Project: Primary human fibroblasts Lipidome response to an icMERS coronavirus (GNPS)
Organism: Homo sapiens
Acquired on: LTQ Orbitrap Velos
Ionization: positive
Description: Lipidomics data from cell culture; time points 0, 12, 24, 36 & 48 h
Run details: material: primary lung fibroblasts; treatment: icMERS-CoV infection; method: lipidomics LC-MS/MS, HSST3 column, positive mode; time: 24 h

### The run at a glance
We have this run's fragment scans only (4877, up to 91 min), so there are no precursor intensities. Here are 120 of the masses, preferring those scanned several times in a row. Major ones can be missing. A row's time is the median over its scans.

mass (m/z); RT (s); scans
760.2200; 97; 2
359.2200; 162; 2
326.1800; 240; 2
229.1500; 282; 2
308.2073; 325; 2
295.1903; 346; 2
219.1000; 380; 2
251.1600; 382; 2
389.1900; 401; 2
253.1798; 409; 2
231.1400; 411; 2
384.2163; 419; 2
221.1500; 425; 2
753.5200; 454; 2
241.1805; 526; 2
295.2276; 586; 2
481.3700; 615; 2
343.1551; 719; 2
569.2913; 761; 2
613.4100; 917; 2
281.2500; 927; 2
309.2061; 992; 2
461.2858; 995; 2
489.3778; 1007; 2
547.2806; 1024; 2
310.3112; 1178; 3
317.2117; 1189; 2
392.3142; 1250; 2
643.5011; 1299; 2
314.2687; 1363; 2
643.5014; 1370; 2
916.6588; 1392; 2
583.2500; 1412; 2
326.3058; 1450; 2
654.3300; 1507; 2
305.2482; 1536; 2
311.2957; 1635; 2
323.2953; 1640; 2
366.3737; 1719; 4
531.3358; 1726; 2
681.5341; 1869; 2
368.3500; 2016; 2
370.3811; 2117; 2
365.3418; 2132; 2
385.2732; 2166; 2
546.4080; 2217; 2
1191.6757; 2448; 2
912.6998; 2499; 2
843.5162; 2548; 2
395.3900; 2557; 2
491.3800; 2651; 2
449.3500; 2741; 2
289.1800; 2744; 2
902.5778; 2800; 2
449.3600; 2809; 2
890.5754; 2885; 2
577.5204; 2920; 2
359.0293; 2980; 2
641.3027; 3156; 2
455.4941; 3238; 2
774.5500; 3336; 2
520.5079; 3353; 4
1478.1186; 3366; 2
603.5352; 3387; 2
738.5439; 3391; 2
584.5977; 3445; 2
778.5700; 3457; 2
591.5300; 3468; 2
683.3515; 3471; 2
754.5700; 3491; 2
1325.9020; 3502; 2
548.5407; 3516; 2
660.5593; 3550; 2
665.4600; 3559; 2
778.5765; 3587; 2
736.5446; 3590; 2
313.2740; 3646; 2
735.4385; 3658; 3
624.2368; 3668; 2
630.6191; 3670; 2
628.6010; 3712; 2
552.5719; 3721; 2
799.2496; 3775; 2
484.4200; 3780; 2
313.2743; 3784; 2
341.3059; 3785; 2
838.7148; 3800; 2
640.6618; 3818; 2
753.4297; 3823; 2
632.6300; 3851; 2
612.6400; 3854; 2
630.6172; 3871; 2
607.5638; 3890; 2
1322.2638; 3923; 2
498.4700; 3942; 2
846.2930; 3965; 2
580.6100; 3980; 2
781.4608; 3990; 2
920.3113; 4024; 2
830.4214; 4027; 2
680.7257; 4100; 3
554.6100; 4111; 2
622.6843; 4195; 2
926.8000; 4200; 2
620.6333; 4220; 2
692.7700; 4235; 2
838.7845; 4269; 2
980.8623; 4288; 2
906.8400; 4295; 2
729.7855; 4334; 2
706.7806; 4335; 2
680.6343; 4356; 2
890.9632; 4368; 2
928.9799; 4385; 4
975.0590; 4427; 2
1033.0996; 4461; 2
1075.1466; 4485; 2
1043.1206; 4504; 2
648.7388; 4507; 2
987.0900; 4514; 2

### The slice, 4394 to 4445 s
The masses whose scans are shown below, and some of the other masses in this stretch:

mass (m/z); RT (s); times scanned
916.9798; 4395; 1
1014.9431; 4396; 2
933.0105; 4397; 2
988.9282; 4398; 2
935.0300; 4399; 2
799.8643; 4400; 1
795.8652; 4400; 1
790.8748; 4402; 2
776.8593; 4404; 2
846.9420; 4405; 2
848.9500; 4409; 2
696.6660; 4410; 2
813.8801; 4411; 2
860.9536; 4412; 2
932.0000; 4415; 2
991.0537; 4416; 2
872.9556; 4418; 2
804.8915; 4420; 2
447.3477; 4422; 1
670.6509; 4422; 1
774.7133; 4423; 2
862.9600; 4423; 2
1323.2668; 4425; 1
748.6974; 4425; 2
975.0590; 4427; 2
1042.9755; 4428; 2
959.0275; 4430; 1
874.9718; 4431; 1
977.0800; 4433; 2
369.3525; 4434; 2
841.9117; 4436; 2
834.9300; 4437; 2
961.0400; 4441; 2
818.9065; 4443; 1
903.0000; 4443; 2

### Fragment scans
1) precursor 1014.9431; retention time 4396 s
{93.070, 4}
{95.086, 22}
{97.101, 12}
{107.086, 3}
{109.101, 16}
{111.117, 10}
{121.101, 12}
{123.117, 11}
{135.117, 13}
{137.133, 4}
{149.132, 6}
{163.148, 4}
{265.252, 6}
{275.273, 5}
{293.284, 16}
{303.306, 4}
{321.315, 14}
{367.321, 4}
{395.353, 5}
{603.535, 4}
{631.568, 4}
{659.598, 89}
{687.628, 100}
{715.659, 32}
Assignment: Lipid: TG 62:3 (C65H120O6, [M+NH4]+). Only the total of carbons and double bonds is known.
Annotated peaks:
93.070 C7H9+
95.086 C7H11+
97.101 C7H13+
109.101 C8H13+
111.117 C8H15+
121.101 C9H13+
123.117 C9H15+
135.117 C10H15+
149.132 C11H17+
163.148 C12H19+
265.252 C18H33O+
275.273 C20H35+
293.284 C20H37O+
321.315 C22H41O+
367.321 C23H43O3+
395.353 C25H47O3+
603.535 C39H71O4+
631.568 C41H75O4+
659.598 C43H79O4+
687.628 C45H83O4+
715.659 C47H87O4+

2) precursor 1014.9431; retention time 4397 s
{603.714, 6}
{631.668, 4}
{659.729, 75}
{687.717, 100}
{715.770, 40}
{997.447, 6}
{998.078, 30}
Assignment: Tentative composition C65H124NO6+. This scan alone may not settle the call.

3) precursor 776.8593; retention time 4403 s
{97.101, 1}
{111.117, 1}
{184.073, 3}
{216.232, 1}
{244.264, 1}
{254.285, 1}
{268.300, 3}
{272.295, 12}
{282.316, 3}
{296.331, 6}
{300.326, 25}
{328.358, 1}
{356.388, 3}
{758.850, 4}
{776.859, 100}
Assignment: Mass differences fit H2O to 758.850. Low-mass fragments fit 97.101 C7H13+.

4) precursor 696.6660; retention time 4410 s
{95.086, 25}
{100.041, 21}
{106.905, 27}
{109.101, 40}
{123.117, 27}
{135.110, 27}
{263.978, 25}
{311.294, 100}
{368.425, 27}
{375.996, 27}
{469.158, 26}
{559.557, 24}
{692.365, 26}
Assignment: Tentative composition C47H86NO2+. (p = 0.86).
Annotated peaks:
95.086 C7H11+
109.101 C8H13+
123.117 C9H15+
311.294 C20H39O2+
368.425 C25H54N+

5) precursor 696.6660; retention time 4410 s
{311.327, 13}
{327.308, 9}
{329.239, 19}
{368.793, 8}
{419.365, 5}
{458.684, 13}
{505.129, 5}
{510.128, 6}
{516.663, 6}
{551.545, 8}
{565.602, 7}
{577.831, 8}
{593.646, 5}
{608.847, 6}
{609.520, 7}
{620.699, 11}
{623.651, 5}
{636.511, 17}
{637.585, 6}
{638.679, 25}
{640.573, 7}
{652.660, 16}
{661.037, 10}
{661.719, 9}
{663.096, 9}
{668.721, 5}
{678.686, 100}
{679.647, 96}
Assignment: Ion C47H86NO2+, likely [M+NH4]+ of C47H82O2; structure open.

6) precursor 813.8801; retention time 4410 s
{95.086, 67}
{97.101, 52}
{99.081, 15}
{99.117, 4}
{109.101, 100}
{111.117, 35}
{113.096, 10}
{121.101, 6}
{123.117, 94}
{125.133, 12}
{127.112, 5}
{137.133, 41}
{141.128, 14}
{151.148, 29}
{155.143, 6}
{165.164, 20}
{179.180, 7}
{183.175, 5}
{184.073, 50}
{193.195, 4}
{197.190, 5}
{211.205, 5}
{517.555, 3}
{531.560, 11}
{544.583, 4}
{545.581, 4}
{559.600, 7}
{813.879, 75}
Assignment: Low-mass fragments fit 165.164 C12H21+, 151.148 C11H19+, 137.133 C10H17+, 125.133 C9H17+, 123.117 C9H15+, 121.101 C9H13+, 111.117 C8H15+, 109.101 C8H13+, 97.101 C7H13+, 95.086 C7H11+.

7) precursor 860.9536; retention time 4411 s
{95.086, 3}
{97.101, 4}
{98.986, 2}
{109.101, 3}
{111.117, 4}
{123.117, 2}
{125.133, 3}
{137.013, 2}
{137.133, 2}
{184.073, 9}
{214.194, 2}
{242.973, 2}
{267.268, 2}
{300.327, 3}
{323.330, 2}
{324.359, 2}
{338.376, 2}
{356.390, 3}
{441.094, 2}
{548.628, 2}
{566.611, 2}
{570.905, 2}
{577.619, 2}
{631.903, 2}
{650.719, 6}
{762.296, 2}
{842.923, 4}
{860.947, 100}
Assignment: Low-mass fragments fit 137.133 C10H17+, 125.133 C9H17+, 123.117 C9H15+, 111.117 C8H15+, 109.101 C8H13+, 97.101 C7H13+, 95.086 C7H11+.

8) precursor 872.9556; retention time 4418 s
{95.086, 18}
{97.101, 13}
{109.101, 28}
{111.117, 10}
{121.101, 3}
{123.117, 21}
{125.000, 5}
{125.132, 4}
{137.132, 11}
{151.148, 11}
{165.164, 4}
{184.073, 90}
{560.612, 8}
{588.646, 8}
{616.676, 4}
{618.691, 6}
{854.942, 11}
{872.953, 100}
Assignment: Mass differences fit H2O to 854.942. Low-mass fragments fit 151.148 C11H19+, 137.132 C10H17+, 123.117 C9H15+, 111.117 C8H15+, 109.101 C8H13+, 97.101 C7H13+, 95.086 C7H11+.

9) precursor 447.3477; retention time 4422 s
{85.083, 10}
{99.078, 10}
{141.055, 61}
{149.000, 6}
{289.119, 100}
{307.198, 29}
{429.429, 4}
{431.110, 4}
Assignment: Tentative composition C28H47O4+. This scan alone may not settle the call. Some main peaks are unassigned, so the spectrum may be mixed.

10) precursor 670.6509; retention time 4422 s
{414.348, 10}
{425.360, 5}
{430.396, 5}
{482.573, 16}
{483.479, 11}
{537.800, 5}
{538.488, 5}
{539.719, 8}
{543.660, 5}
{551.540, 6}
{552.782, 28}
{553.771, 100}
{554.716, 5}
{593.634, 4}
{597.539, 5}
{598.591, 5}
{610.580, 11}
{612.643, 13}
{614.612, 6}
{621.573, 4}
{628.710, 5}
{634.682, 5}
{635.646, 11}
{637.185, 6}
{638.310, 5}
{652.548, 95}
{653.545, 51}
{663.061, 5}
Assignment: Tentative composition C45H84NO2+. This scan alone may not settle the call.

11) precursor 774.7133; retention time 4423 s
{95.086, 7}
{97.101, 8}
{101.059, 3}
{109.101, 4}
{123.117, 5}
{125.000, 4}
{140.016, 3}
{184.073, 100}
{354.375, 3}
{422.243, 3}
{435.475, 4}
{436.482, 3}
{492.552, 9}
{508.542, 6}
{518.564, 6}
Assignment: Low-mass fragments fit 123.117 C9H15+, 97.101 C7H13+, 95.086 C7H11+.

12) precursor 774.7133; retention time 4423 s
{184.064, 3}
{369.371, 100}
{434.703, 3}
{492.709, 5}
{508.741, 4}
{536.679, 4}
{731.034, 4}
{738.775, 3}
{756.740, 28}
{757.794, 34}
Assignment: Tentative composition C53H92NO2+. (p = 0.58).
Annotated peaks:
369.371 C24H49O2+
Ranked candidates for C53H88O2 [M+NH4]+:
CCCCCC=CCC=CCC=CCC=CCCCCCCCC(=O)OC1CCC2(C)C(=CCC3C2CCC2(C)C(C(C)CCC(CC)C(C)C)CCC32)C1: 9%
not listed: 91%

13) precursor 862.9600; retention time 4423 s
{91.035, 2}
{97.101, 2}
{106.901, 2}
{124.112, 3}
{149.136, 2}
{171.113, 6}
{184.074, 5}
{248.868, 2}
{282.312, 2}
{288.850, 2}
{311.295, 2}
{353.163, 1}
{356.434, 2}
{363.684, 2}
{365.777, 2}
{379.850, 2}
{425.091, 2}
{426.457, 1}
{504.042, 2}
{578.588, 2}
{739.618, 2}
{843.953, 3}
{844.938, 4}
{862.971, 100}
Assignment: Low-mass fragments fit 124.112 C8H14N+, 97.101 C7H13+.

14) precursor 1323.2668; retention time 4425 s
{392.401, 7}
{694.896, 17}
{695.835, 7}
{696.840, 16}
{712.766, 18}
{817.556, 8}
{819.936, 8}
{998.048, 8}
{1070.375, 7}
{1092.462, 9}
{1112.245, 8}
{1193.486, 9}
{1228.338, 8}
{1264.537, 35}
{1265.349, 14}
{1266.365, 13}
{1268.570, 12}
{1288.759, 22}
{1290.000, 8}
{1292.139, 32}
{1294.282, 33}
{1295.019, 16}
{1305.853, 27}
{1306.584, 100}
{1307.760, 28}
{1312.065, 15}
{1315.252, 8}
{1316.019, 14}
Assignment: Tentative composition C90H164NO4+. This ion alone may not settle the call. Some main peaks are unassigned, so the spectrum may be mixed.

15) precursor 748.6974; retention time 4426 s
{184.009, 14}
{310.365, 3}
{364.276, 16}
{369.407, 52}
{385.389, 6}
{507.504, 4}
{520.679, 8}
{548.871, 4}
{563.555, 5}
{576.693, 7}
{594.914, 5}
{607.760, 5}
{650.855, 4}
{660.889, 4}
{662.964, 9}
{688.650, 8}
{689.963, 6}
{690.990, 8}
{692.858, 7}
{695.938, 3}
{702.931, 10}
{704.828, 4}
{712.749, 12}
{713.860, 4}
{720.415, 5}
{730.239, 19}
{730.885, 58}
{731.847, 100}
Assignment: Tentative composition C51H90NO2+.

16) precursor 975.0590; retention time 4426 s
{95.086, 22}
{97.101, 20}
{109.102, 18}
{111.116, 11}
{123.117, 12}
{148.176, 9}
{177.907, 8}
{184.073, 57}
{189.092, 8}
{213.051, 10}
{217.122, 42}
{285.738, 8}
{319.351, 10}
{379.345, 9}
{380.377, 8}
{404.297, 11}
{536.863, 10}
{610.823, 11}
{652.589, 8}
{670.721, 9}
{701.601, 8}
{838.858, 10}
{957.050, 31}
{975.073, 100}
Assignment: Mass differences fit H2O to 957.050. Low-mass fragments fit 123.117 C9H15+, 111.116 C8H15+, 109.102 C8H13+, 97.101 C7H13+, 95.086 C7H11+.

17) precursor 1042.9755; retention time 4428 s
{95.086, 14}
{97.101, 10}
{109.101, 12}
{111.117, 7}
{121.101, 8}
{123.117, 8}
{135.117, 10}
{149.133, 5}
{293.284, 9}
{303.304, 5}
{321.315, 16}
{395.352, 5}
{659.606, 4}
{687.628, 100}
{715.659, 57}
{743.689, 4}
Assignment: Ion C67H128NO6+, likely [M+NH4]+ of C67H124O6; structure open. (p = 0.99).
Annotated peaks:
95.086 C7H11+
97.101 C7H13+
109.101 C8H13+
111.117 C8H15+
121.101 C9H13+
123.117 C9H15+
135.117 C10H15+
149.133 C11H17+
293.284 C20H37O+
303.304 C22H39+
321.315 C22H41O+
395.352 C25H47O3+
687.628 C45H83O4+
715.659 C47H87O4+

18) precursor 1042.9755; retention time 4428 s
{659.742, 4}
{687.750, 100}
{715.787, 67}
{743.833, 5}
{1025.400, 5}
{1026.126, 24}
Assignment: Tentative composition C67H128NO6+. This scan alone may not settle the call.

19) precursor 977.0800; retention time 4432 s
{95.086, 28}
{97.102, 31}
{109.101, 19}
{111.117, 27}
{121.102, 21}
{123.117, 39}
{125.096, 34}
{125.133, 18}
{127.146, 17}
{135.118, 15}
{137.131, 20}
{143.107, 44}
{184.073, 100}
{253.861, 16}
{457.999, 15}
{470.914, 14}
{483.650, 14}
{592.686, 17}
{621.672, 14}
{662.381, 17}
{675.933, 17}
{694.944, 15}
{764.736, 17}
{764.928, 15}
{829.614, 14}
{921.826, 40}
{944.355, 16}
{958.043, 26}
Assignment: Low-mass fragments fit 135.118 C10H15+, 125.133 C9H17+, 123.117 C9H15+, 121.102 C9H13+, 111.117 C8H15+, 109.101 C8H13+, 97.102 C7H13+, 95.086 C7H11+.

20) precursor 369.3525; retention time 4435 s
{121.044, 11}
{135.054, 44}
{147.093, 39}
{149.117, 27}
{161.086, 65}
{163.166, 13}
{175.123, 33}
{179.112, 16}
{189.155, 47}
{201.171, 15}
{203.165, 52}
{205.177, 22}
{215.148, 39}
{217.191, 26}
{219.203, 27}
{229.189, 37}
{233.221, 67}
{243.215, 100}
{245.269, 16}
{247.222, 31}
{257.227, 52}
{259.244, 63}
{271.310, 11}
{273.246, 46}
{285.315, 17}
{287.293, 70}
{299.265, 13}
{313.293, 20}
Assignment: Tentative composition C27H45+. This scan alone may not settle the call. Some main peaks are unassigned, so the spectrum may be mixed.

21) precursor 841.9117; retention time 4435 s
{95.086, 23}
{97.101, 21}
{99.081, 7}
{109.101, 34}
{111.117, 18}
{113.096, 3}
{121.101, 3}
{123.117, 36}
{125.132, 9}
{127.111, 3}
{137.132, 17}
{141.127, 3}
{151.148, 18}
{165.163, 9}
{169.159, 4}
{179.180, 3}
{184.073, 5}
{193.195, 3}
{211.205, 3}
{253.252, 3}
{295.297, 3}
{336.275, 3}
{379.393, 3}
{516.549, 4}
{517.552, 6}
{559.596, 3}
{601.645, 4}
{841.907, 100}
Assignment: Low-mass fragments fit 151.148 C11H19+, 137.132 C10H17+, 125.132 C9H17+, 123.117 C9H15+, 121.101 C9H13+, 111.117 C8H15+, 109.101 C8H13+, 97.101 C7H13+, 95.086 C7H11+.

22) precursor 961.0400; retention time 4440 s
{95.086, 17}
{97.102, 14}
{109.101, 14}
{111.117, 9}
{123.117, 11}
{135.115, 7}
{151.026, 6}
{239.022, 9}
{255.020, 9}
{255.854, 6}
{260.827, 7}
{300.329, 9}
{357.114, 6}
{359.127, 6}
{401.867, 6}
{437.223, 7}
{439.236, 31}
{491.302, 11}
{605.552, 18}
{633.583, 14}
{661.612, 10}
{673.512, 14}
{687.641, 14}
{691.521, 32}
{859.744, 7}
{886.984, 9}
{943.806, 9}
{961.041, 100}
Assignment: Low-mass fragments fit 123.117 C9H15+, 111.117 C8H15+, 109.101 C8H13+, 97.102 C7H13+, 95.086 C7H11+.

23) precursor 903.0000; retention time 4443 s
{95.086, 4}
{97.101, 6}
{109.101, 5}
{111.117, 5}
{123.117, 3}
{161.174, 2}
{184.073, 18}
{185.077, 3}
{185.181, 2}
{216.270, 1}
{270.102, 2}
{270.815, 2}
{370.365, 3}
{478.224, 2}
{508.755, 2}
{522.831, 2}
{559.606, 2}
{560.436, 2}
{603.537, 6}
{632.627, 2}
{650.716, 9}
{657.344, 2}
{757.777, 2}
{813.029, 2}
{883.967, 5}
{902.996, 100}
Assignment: Low-mass fragments fit 123.117 C9H15+, 111.117 C8H15+, 109.101 C8H13+, 97.101 C7H13+, 95.086 C7H11+.

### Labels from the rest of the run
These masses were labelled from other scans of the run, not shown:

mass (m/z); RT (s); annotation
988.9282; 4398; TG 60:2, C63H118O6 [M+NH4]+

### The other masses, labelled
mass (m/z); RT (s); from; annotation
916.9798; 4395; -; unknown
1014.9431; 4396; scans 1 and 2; TG 62:3, C65H120O6 [M+NH4]+
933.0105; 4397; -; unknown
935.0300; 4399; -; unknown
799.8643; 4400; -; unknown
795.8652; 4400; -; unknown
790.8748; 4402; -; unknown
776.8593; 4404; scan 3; unknown
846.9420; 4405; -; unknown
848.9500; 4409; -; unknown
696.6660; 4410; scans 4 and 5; probably C47H82O2 [M+NH4]+
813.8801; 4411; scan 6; unknown
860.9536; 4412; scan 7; unknown
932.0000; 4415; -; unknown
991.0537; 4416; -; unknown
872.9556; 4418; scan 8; unknown
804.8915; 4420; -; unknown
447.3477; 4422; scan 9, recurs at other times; tentatively C28H47O4+ (the spectrum may be mixed) (perhaps background, or a peak's tail)
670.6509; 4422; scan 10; tentatively C45H84NO2+
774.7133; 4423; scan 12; tentatively C53H92NO2+
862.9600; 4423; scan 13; unknown
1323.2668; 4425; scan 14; tentatively C90H164NO4+ (the spectrum may be mixed)
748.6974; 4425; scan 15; tentatively C51H90NO2+
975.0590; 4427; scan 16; unknown
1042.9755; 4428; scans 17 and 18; probably C67H124O6 [M+NH4]+
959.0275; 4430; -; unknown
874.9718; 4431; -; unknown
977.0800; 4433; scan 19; unknown
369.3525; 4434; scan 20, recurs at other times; tentatively C27H45+ (the spectrum may be mixed) (perhaps background, or a peak's tail)
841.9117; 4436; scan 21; unknown
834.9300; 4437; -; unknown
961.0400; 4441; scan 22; unknown
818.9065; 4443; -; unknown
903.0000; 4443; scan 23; unknown